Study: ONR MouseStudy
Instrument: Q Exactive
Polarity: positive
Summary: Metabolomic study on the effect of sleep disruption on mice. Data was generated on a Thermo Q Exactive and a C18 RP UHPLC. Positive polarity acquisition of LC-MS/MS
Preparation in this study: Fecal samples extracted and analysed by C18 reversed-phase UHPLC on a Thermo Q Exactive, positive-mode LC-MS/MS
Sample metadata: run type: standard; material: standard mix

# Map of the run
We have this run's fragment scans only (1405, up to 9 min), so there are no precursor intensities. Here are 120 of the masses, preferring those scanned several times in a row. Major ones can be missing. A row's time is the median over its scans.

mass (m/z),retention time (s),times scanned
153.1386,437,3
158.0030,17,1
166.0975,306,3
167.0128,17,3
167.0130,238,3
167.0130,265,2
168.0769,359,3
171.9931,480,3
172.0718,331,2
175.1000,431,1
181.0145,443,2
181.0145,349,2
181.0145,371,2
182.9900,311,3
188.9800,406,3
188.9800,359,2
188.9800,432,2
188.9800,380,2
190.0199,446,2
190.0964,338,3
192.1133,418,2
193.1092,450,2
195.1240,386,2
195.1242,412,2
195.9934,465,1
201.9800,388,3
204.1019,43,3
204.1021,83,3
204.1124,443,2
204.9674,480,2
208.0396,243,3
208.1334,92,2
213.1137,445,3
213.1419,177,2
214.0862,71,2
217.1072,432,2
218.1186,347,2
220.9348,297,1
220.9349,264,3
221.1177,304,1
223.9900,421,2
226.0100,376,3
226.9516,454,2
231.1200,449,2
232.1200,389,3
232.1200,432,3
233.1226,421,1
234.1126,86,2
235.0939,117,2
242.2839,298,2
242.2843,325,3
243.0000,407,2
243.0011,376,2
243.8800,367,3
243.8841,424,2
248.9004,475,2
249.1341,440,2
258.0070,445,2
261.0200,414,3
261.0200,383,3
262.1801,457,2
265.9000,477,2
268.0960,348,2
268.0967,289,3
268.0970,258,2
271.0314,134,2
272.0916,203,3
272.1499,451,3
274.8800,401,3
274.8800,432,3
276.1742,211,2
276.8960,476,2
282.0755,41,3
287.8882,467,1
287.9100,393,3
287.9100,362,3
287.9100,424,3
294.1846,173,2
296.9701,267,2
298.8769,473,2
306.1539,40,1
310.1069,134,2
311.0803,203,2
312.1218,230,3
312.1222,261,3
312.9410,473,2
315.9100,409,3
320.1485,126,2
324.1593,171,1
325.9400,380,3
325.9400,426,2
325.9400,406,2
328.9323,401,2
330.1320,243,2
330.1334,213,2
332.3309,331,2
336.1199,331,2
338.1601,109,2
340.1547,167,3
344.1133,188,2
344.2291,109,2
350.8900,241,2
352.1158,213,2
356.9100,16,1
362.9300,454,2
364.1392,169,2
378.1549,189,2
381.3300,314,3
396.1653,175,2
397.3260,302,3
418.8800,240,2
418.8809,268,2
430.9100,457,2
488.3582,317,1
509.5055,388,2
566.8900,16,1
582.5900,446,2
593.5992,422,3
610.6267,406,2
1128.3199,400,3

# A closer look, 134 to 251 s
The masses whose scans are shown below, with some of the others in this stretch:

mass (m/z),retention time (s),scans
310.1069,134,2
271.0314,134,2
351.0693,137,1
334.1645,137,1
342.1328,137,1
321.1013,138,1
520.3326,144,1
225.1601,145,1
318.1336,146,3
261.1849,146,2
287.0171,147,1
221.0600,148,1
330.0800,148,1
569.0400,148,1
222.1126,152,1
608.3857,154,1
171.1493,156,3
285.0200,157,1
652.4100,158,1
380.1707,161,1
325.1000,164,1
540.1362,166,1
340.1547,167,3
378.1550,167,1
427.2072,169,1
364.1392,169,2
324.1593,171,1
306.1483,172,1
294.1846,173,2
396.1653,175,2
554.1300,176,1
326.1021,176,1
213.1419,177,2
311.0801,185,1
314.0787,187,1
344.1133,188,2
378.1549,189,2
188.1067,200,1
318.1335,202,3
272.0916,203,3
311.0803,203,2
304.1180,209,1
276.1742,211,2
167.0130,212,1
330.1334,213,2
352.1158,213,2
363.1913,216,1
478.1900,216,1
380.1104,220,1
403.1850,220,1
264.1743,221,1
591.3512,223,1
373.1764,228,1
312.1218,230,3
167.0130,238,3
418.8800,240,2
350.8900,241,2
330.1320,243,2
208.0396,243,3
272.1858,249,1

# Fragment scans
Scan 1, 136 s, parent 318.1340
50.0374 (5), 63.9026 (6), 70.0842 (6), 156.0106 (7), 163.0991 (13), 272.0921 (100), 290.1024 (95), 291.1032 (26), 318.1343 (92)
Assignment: Ion C17H20NO5+, likely [M+H]+ of C17H19NO5; structure open.
Assigned peaks:
- 163.0991: C10H13NO+•
- 272.0921: C15H14NO4+
- 290.1024: C15H16NO5+
- 318.1343: precursor

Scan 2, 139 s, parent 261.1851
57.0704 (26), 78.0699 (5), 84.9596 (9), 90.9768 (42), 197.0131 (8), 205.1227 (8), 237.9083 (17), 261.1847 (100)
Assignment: Precursor loses C4H8 to 205.1227. Fragments with one fitting formula: 57.0704 C4H9+.

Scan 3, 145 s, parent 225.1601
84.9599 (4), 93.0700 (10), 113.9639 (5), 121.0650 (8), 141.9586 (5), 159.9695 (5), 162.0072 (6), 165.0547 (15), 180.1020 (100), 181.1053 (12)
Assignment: Ion C12H21N2O2+, likely [M+H]+ of C12H20N2O2; structure open.
Chance of each structure for C12H20N2O2 [M+H]+:
- 2,5-bis[(dimethylamino)methyl]benzene-1,4-diol, CN(C)Cc1cc(O)c(CN(C)C)cc1O 11%
- not listed 89%
Assigned peaks:
- 93.0700: C7H9+
- 121.0650: C8H9O+
- 180.1020: C10H14NO2+

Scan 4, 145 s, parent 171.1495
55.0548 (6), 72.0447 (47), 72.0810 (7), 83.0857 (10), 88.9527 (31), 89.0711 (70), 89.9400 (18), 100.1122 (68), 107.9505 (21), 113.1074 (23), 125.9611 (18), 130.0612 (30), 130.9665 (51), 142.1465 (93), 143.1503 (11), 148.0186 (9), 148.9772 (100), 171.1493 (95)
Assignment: Ion C9H19N2O+, likely [M+H]+ of C9H18N2O; structure open.
Chance of each structure for C9H18N2O [M+H]+:
- 2-amino-N-cyclohexylpropanamide, CC(N)C(=O)NC1CCCCC1 20%
- 1-Cyclohexyl-3-ethylurea, CCNC(=O)NC1CCCCC1 8%
- not listed 72%
Assigned peaks:
- 55.0548: C4H7+
- 72.0447: C3H6NO+
- 72.0810: C4H10N+
- 83.0857: C6H11+
- 89.0711: C3H9N2O+
- 100.1122: C6H14N+
- 113.1074: C6H13N2+
- 171.1493: precursor

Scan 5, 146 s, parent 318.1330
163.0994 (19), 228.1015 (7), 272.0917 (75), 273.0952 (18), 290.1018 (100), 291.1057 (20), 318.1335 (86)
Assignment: Ion C17H20NO5+, likely [M+H]+ of C17H19NO5; structure open.
Assigned peaks:
- 163.0994: C10H13NO+•
- 228.1015: C14H14NO2+
- 272.0917: C15H14NO4+
- 290.1018: C15H16NO5+
- 318.1335: precursor

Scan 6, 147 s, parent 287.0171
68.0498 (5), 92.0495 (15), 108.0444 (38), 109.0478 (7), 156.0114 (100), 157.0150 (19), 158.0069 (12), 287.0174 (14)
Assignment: Fragments with one fitting formula: 68.0498 C4H6N+.

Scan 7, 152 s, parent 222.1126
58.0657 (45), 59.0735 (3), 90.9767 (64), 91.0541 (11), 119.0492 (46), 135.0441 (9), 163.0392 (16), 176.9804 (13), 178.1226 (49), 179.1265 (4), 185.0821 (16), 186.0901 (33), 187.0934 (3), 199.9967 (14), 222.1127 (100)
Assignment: Ion formula C12H16NO3+; adduct and structure open.
Chance of each structure for C12H16NO3 [M]+:
- C[N+](C)(C)CC(=O)c1ccc(C(=O)O)cc1 (in silico) 9%
- C[N+](C)(C)C(C(=O)O)C(=O)c1ccccc1 (in silico) 7%
- not listed 84%
Assigned peaks:
- 58.0657: C3H8N+
- 91.0541: C7H7+
- 119.0492: C8H7O+
- 135.0441: C8H7O2+
- 163.0392: C9H7O3+
- 178.1226: C11H16NO+
- 222.1127: precursor

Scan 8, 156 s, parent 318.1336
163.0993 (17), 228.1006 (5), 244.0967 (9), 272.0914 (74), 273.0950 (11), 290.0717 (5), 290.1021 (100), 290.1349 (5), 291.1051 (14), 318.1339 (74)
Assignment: Ion C17H20NO5+, likely [M+H]+ of C17H19NO5; structure open.
Assigned peaks:
- 163.0993: C10H13NO+•
- 228.1006: C14H14NO2+
- 244.0967: C14H14NO3+
- 272.0914: C15H14NO4+
- 290.1021: C15H16NO5+
- 318.1339: precursor

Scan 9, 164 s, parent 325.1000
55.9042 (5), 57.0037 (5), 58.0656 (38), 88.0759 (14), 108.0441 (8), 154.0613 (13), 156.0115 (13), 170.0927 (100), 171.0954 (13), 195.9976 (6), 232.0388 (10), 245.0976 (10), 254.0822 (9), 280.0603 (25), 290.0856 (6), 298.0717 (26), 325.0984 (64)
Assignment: Fragments with one fitting formula: 88.0759 C4H10NO+, 58.0656 C3H8N+.

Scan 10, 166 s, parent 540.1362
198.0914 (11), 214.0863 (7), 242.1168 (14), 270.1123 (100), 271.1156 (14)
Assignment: Formula candidates: C18H31NNaO14S+, score 0.38.

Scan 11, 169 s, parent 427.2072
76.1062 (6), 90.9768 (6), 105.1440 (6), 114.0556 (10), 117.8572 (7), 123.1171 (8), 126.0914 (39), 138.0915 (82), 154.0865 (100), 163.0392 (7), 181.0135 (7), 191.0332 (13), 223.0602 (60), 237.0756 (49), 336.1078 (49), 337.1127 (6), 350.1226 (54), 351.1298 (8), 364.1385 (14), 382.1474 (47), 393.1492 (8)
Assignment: Formula candidates: C20H31N2O8+, score 0.11. Fragments with one fitting formula: 123.1171 C9H15+, 114.0556 C5H8NO2+.

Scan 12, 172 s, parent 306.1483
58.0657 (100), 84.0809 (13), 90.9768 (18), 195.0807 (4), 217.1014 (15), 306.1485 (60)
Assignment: Ion formula probably C20H20NO2+.
Assigned peaks:
- 58.0657: C3H8N+
- 84.0809: C5H10N+
- 195.0807: C14H11O+
- 217.1014: C17H13+
- 306.1485: precursor

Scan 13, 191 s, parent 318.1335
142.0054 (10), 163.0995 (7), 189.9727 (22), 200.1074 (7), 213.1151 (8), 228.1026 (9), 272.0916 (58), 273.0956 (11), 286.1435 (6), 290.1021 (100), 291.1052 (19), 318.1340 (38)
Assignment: Ion C17H20NO5+, likely [M+H]+ of C17H19NO5; structure open. This scan alone may not settle the call.
Assigned peaks:
- 200.1074: C13H14NO+
- 228.1026: C14H14NO2+
- 272.0916: C15H14NO4+
- 290.1021: C15H16NO5+
- 318.1340: precursor

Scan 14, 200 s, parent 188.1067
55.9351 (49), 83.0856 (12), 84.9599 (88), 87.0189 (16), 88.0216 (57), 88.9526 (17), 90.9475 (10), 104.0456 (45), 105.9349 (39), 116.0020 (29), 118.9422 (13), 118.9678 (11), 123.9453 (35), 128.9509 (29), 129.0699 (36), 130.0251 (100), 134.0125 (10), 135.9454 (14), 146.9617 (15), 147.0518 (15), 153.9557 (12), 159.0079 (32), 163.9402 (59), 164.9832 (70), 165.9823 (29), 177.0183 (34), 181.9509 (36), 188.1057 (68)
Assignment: Ion formula probably C12H14NO+. May be an in-source fragment. Much of the strong signal is not assigned to this ion.

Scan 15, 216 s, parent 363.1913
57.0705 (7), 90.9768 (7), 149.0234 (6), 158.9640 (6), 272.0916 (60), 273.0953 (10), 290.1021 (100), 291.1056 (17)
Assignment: Formula candidates: C19H27N2O5+, score 0.11. Fragments with one fitting formula: 57.0705 C4H9+.

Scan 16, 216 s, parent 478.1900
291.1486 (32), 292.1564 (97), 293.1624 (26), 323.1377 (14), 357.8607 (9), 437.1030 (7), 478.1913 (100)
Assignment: Formula candidates: C20H32NO12+, score 0.17.

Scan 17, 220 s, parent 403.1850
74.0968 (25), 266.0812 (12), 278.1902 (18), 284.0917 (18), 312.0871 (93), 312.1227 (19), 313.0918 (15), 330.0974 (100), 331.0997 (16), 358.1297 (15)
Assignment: Precursor loses C3H9NO2 to 312.1227. Fragments with one fitting formula: 74.0968 C4H12N+.

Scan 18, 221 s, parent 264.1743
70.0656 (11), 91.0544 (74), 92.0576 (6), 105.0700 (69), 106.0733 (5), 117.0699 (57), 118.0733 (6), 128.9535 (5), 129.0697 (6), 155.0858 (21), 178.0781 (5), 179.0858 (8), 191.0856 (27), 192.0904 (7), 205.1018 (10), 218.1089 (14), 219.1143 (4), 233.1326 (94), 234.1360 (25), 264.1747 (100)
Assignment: Likely Nortriptyline, CNCCC=C1c2ccccc2CCc2ccccc21 (C19H21N, [M+H]+).
Chance of each structure for C19H21N [M+H]+:
- Nortriptyline, CNCCC=C1c2ccccc2CCc2ccccc21 74%
- not listed 26%
Assigned peaks:
- 70.0656: C4H8N+
- 91.0544: C7H7+ benzyl/tropylium
- 105.0700: C8H9+
- 117.0699: C9H9+
- 129.0697: C10H9+
- 155.0858: C12H11+
- 179.0858: C14H11+
- 191.0856: C15H11+
- 205.1018: C16H13+
- 218.1089: C17H14+•
- 233.1326: C18H17+
- 264.1747: precursor

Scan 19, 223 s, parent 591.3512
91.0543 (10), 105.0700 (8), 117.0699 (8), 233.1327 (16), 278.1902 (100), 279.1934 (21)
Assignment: Fragments with one fitting formula: 117.0699 C9H9+, 105.0700 C8H9+, 91.0543 C7H7+.

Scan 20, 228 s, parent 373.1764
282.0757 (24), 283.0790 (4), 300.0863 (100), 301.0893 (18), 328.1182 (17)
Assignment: Formula candidates: C20H25N2O5+, score 0.20. Precursor loses C2H7N to 328.1182.

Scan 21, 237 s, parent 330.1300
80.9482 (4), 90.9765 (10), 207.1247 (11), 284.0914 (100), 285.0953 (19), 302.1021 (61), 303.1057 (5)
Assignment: Formula candidates: C11H25NO8P+, score 0.09.

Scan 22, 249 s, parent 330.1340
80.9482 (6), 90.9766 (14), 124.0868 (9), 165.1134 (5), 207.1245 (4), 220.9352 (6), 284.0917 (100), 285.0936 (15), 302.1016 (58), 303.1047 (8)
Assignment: Ion C18H20NO5+, likely [M+H]+ of C18H19NO5; structure open. This scan alone may not settle the call.
Assigned peaks:
- 284.0917: C16H14NO4+
- 302.1016: C16H16NO5+

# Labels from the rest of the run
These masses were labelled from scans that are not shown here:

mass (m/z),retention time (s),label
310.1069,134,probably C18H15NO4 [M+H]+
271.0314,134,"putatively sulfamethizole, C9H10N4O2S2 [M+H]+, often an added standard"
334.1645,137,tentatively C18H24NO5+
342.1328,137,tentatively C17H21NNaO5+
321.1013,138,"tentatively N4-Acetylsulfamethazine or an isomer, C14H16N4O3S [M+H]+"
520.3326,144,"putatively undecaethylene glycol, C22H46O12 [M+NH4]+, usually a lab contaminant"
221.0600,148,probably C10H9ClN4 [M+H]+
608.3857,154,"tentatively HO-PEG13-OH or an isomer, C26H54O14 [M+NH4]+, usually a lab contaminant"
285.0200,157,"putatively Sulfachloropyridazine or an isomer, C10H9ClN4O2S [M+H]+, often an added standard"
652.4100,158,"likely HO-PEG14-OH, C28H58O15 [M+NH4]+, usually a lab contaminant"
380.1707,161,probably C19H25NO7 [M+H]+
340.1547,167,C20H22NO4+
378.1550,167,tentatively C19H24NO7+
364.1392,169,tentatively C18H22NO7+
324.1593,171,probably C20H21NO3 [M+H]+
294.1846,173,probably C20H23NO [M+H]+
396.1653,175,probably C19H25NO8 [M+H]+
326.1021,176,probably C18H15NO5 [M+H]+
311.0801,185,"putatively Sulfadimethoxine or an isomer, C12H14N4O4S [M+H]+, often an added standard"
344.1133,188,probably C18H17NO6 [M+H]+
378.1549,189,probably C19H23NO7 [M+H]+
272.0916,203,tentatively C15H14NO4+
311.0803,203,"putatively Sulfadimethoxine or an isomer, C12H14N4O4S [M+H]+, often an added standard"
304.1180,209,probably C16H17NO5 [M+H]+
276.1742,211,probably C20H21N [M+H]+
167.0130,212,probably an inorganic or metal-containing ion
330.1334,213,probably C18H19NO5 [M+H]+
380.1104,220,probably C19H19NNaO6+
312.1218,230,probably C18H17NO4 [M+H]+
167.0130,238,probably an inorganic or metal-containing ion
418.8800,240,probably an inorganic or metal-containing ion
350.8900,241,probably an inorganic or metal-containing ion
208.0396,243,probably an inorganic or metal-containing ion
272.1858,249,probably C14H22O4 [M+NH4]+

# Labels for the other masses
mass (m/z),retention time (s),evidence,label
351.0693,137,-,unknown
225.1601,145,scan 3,probably C12H20N2O2 [M+H]+
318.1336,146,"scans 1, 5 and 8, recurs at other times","probably C17H19NO5 [M+H]+ (perhaps background, or a peak's tail)"
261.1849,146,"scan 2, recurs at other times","unknown (perhaps background, or a peak's tail)"
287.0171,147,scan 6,unknown
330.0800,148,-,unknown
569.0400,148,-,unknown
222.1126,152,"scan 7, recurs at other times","C12H16NO3+ (perhaps background, or a peak's tail)"
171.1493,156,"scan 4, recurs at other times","probably C9H18N2O [M+H]+ (perhaps background, or a peak's tail)"
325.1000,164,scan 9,unknown
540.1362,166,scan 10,unknown
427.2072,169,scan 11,unknown
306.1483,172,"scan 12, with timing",probably [M+H-H2O]+ of the molecule that gives 324.1593 (C20H21NO3)
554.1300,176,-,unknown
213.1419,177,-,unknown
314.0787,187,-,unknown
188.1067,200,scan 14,tentatively C12H14NO+ (the spectrum may be mixed)
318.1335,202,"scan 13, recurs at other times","probably C17H19NO5 [M+H]+ (perhaps background, or a peak's tail)"
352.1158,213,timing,probably [M+Na]+ of the molecule that gives 330.1334 (C18H19NO5)
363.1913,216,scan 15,unknown
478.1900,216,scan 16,unknown
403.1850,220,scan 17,unknown
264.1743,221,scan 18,"likely Nortriptyline, C19H21N [M+H]+"
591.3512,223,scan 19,unknown
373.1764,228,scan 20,unknown
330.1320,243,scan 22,probably C18H19NO5 [M+H]+

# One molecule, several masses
- At 171 s, 2 masses probably come from one molecule, C20H21NO3: 324.1593 [M+H]+ and 306.1483 [M+H-H2O]+.
- At 213 s, 2 masses probably come from one molecule, C18H19NO5: 330.1334 [M+H]+ and 352.1158 [M+Na]+.